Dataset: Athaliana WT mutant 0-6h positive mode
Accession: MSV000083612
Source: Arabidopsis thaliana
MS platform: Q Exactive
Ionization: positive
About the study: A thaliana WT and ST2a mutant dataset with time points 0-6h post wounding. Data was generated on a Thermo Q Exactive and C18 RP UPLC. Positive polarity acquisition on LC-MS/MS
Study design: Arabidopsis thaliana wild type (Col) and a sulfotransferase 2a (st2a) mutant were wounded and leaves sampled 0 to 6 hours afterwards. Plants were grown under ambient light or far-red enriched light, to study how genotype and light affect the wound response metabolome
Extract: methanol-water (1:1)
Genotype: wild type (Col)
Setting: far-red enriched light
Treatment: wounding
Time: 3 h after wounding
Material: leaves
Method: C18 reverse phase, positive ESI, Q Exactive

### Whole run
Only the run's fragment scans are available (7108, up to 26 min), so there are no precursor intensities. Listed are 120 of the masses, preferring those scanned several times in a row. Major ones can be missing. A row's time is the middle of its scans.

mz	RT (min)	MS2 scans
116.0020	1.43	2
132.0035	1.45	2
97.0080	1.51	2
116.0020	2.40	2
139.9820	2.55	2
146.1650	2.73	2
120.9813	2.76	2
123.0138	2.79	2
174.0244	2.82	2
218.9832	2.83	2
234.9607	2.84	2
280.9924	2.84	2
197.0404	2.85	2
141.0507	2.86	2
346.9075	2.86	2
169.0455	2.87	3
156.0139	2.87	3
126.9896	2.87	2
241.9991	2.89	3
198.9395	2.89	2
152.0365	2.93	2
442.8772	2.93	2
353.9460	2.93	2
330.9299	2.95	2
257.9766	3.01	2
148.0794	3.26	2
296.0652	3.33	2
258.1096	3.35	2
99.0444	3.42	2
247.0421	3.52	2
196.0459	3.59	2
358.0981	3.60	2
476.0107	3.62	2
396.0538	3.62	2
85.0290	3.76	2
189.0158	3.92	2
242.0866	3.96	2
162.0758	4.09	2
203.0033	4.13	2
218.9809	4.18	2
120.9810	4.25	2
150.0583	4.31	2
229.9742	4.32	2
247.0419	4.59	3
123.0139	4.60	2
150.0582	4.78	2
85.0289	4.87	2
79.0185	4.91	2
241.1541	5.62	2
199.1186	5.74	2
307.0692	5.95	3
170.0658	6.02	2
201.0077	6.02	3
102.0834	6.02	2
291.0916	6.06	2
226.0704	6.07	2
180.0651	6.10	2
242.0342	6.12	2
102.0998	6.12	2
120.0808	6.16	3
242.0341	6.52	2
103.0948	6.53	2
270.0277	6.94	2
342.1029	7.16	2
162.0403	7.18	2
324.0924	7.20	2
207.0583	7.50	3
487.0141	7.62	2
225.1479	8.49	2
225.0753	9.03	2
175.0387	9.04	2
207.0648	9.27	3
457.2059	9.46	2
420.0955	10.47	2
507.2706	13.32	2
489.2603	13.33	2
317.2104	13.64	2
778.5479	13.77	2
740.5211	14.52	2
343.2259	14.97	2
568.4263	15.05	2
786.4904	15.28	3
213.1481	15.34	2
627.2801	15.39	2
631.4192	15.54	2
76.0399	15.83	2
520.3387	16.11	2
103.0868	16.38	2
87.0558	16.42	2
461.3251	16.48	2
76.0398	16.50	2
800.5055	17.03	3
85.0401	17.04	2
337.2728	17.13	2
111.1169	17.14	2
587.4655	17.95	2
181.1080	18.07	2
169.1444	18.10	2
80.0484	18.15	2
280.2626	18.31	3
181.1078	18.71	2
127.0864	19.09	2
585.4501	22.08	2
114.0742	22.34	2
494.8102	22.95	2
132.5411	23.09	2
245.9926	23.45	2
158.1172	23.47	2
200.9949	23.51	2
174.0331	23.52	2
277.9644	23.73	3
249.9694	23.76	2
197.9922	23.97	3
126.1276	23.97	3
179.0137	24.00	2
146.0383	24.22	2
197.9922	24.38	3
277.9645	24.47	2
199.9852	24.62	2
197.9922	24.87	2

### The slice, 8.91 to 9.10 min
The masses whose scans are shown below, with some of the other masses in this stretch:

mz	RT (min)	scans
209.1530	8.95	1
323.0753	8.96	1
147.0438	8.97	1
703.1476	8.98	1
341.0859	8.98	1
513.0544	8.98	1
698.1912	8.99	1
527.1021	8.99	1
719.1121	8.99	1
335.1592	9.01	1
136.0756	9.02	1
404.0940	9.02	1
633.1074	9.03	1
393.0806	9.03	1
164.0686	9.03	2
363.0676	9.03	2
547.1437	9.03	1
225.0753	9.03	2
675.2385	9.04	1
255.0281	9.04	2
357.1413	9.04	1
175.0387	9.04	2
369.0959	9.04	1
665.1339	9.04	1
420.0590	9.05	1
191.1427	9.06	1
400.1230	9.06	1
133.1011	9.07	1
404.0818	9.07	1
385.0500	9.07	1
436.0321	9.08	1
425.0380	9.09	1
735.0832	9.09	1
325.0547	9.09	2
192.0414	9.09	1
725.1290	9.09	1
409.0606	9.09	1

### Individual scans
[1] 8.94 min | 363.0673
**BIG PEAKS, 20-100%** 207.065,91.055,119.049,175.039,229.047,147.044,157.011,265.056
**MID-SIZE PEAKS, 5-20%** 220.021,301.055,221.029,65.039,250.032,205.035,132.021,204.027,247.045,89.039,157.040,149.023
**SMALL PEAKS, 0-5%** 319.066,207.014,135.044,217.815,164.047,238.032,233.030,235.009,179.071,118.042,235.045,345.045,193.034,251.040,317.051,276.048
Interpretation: Tentatively Sinapoyl malate, COc1cc(C=CC(=O)OC(CC(=O)O)C(=O)O)cc(OC)c1O (C15H16O9, [M+Na]+).
Peaks:
- 301.055: C12H13O9+ loss of C3H3Na
- 265.056: C9H13O9+ loss of C6H3Na
- 247.045: C9H11O8+
- 229.047: C11H10NaO4+
- 221.029: C7H9O8+
- 220.021: C7H8O8+•
- 207.065: C11H11O4+
- 207.014: C6H7O8+
- 205.035: C7H9O7+
- 175.039: C10H7O3+
- 157.011: C4H6NaO5+
- 149.023: C8H5O3+
- 147.044: C9H7O2+
- 135.044: C8H7O2+
- 119.049: C8H7O+
- 91.055: C7H7+
- 89.039: C7H5+
- 65.039: C5H5+
Ranked candidates for C15H16O9 [M+Na]+:
- Sinapoyl malate, COc1cc(C=CC(=O)OC(CC(=O)O)C(=O)O)cc(OC)c1O, p=0.70
- other, p=0.30

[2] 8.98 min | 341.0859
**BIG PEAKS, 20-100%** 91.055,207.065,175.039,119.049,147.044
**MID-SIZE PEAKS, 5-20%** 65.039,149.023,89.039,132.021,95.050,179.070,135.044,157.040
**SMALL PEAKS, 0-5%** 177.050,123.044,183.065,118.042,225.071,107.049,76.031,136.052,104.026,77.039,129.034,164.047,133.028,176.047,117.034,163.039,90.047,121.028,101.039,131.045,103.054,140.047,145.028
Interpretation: Appears at about the same time as scan 1, and together they fit one molecule, C15H16O9, as [M+Na]+ there and [M+H]+ here. [M+H]+ of Sinapoyl malate (C15H16O9); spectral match. C(=O)(C=Cc1cc(OC)c(O)c(OC)c1)OC(CC(=O)O)C(=O)O.
Peaks:
- 207.065: C11H11O4+ from *C(=O)C=Cc1cc(OC)c(O)c(OC)c1
- 179.070: C10H11O3+ from *C=Cc1cc(OC)c(O)c(OC)c1
- 175.039: C10H7O3+
- 149.023: C8H5O3+
- 147.044: C9H7O2+ coumaroyl acylium
- 135.044: C8H7O2+
- 129.034: C9H5O+
- 119.049: C8H7O+
- 117.034: C8H5O+
- 101.039: C8H5+
- 91.055: C7H7+ benzyl/tropylium
- 89.039: C7H5+
- 65.039: C5H5+

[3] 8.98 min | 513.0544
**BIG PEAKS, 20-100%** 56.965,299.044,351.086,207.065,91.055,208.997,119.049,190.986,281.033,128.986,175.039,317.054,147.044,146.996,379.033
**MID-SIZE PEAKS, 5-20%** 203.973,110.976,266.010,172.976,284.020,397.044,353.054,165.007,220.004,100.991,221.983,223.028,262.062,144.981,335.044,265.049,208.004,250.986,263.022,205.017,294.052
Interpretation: Likely calcium adduct ion: CaC18H18N4O10Na+.

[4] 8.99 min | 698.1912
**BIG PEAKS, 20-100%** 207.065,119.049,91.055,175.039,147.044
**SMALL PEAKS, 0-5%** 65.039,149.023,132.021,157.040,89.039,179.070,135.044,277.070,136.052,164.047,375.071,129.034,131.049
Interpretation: Elutes with scan 2, and the two masses fit one molecule, C15H16O9, as [M+H]+ there and [2M+NH4]+ here. So this ion is probably C30H36NO18+.
Peaks:
- 207.065: C11H11O4+
- 175.039: C10H7O3+
- 147.044: C9H7O2+
- 119.049: C8H7O+
- 91.055: C7H7+

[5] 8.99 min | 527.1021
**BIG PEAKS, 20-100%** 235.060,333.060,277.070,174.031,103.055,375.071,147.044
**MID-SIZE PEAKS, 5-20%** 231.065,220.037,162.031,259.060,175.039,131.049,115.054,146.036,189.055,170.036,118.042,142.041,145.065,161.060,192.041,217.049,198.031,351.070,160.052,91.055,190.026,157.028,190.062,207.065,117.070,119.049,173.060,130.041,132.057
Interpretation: Small ions: 117.070 C9H9+, 115.054 C9H7+, 103.055 C8H7+, 91.055 C7H7+. No confident formula. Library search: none.

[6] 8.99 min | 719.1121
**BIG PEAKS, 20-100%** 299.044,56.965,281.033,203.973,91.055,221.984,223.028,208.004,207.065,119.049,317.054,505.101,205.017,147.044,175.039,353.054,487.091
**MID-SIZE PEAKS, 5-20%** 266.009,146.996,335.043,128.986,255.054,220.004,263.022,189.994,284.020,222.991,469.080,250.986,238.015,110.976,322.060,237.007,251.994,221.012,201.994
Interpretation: Small ions: 91.055 C7H7+. Possible markers: 91.055 (benzyl or tropylium). No confident formula. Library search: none.

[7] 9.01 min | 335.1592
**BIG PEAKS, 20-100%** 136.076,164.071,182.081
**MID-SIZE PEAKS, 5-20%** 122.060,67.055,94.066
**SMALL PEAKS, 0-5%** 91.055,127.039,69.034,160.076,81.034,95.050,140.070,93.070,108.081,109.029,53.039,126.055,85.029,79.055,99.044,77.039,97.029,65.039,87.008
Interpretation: Candidate ion formulas, none certain: C17H23N2O5+ 0.71. If right, neutral C17H22N2O5, [M+H]+. Under C17H23N2O5+: assigned ions: 182.081 C9H12NO3+, 164.071 C9H10NO2+, 136.076 C8H10NO+, 122.060 C7H8NO+, 94.066 C6H8N+, 91.055 C7H7+, 67.055 C5H7+. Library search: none.

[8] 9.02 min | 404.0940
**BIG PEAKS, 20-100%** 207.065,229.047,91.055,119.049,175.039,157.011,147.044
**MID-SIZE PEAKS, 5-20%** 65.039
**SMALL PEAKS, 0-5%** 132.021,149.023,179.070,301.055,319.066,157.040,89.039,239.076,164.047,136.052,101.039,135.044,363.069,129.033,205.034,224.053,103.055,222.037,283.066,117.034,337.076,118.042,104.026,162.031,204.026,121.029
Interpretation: Ion formula probably C17H19NNaO9+.
Peaks:
- 229.047: C11H10NaO4+
- 207.065: C11H11O4+
- 175.039: C10H7O3+
- 157.011: C4H6NaO5+
- 147.044: C9H7O2+
- 119.049: C8H7O+
- 91.055: C7H7+
- 65.039: C5H5+

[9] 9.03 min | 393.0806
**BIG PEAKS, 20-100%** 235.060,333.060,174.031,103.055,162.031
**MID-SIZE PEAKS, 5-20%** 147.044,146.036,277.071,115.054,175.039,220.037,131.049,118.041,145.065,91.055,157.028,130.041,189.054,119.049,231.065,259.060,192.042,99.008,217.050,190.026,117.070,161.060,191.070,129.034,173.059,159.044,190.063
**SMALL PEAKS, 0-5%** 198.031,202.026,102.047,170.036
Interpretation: Ion formula probably C18H17O10+.
Peaks:
- 277.071: C14H13O6+
- 259.060: C14H11O5+
- 235.060: C12H11O5+
- 231.065: C13H11O4+
- 220.037: C11H8O5+•
- 217.050: C12H9O4+
- 191.070: C11H11O3+
- 189.054: C11H9O3+
- 175.039: C10H7O3+
- 174.031: C10H6O3+•
- 173.059: C11H9O2+
- 162.031: C9H6O3+•
- 161.060: C10H9O2+
- 159.044: C10H7O2+
- 147.044: C9H7O2+
- 146.036: C9H6O2+•
- 145.065: C10H9O+
- 131.049: C9H7O+
- 129.034: C9H5O+
- 119.049: C8H7O+
- 118.041: C8H6O+•
- 117.070: C9H9+
- 115.054: C9H7+
- 103.055: C8H7+
- 99.008: C4H3O3+
- 91.055: C7H7+

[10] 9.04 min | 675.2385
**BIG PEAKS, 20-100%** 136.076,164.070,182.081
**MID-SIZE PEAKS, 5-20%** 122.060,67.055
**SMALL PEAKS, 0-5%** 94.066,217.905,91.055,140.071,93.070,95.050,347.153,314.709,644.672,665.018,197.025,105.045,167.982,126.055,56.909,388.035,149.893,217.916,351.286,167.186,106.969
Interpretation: Small ions: 122.060 C7H8NO+, 67.055 C5H7+. No confident formula. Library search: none.

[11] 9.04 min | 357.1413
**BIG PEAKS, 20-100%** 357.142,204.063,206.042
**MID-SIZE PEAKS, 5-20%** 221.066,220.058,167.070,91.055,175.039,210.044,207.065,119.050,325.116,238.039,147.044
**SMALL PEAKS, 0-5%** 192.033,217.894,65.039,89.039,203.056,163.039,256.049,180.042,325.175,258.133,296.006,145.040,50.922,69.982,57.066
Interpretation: Mass differences fit CH4O to 325.116. Small ions: 91.055 C7H7+, 65.039 C5H5+. Possible markers: 91.055 (benzyl or tropylium). No confident formula. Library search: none.

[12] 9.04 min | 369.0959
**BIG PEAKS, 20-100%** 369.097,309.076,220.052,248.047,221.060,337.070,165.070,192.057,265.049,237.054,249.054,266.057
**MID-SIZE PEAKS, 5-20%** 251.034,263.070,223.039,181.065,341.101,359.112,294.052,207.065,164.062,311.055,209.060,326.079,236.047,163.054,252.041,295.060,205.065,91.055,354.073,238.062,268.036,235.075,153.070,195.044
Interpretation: Ion formula probably C20H17O7+.
Peaks:
- 369.097: C20H17O7+ (precursor)
- 326.079: C18H14O6+•
- 295.060: C17H11O5+ loss of C3H6O2
- 294.052: C17H10O5+•
- 265.049: C16H9O4+
- 263.070: C17H11O3+
- 249.054: C16H9O3+
- 238.062: C15H10O3+•
- 236.047: C15H8O3+•
- 235.075: C16H11O2+
- 221.060: C15H9O2+
- 220.052: C15H8O2+•
- 209.060: C14H9O2+
- 207.065: C11H11O4+
- 205.065: C15H9O+
- 195.044: C13H7O2+
- 192.057: C14H8O+•
- 181.065: C13H9O+
- 165.070: C13H9+
- 164.062: C13H8+•
- 163.054: C13H7+
- 153.070: C12H9+
- 91.055: C7H7+

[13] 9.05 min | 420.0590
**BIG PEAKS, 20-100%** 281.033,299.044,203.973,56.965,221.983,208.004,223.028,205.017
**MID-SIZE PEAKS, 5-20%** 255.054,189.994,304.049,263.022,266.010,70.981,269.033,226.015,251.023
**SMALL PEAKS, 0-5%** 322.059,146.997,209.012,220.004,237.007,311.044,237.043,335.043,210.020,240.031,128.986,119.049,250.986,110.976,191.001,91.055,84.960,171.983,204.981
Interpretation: Likely metal adduct ion.

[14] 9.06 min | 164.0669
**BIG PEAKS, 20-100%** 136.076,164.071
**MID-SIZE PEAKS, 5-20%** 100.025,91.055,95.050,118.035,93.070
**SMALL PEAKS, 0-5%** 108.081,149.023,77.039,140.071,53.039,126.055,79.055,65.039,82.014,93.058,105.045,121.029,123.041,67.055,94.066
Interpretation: Small ions: 95.050 C6H7O+, 93.070 C7H9+, 91.055 C7H7+. No confident formula. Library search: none.

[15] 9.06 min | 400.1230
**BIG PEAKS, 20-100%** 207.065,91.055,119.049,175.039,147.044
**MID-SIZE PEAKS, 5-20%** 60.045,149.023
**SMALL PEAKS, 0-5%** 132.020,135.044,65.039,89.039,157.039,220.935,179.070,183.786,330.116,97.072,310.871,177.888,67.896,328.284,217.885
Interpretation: C17H22NO10+; most likely C17H21NO10 as [M+H]+. No structure assigned.
Peaks:
- 207.065: C11H11O4+
- 175.039: C10H7O3+
- 149.023: C8H5O3+
- 147.044: C9H7O2+
- 135.044: C8H7O2+
- 119.049: C8H7O+
- 91.055: C7H7+
- 65.039: C5H5+
- 60.045: C2H6NO+

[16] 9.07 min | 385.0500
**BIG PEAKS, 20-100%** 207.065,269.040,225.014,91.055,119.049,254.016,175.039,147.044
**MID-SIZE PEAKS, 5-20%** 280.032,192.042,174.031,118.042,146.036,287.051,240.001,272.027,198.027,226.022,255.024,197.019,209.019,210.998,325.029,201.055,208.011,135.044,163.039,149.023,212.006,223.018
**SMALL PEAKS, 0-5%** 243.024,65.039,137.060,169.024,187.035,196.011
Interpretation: Elutes with scan 1, and together they fit one molecule, C15H16O9, as [M+Na]+ there and [M+2Na-H]+ here. From this scan alone: Likely metal adduct ion.

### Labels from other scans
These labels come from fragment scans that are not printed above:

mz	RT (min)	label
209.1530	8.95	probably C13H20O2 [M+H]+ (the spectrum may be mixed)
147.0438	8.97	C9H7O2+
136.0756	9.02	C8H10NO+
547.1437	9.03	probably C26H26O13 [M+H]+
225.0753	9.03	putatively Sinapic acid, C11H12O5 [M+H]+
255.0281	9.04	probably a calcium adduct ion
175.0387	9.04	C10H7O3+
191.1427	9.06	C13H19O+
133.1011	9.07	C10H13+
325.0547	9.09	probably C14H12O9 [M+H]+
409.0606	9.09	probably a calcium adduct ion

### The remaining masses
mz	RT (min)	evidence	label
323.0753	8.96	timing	probably [M+H-H2O]+ of the molecule that gives 341.0859 (putatively Sinapoyl malate)
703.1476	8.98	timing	probably [2M+Na]+ of the molecule that gives 341.0859 (putatively Sinapoyl malate)
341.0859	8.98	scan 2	putatively Sinapoyl malate, C15H16O9 [M+H]+
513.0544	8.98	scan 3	probably a calcium adduct ion
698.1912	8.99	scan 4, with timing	probably [2M+NH4]+ of the molecule that gives 341.0859 (putatively Sinapoyl malate)
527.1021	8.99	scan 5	unlabelled
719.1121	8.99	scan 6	unlabelled
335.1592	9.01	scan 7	unlabelled
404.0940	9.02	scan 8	tentatively C17H19NNaO9+
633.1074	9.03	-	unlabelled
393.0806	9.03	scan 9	tentatively C18H17O10+
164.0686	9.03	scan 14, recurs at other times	unlabelled (perhaps background, or a peak's tail)
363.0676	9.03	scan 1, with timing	probably [M+Na]+ of the molecule that gives 341.0859 (putatively Sinapoyl malate)
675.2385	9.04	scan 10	unlabelled
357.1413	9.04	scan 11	unlabelled
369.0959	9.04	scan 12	tentatively C20H17O7+
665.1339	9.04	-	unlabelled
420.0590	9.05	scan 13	probably a metal adduct ion
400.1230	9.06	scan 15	probably C17H21NO10 [M+H]+
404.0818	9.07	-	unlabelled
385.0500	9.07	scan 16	probably a metal adduct ion
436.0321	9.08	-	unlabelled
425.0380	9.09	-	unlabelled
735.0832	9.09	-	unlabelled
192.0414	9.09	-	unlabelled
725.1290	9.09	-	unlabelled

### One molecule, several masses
- At 8.98 min, 5 masses probably come from one molecule, putatively Sinapoyl malate (C15H16O9): 341.0859 [M+H]+, 363.0676 [M+Na]+, 323.0753 [M+H-H2O]+, 703.1476 [2M+Na]+ and 698.1912 [2M+NH4]+.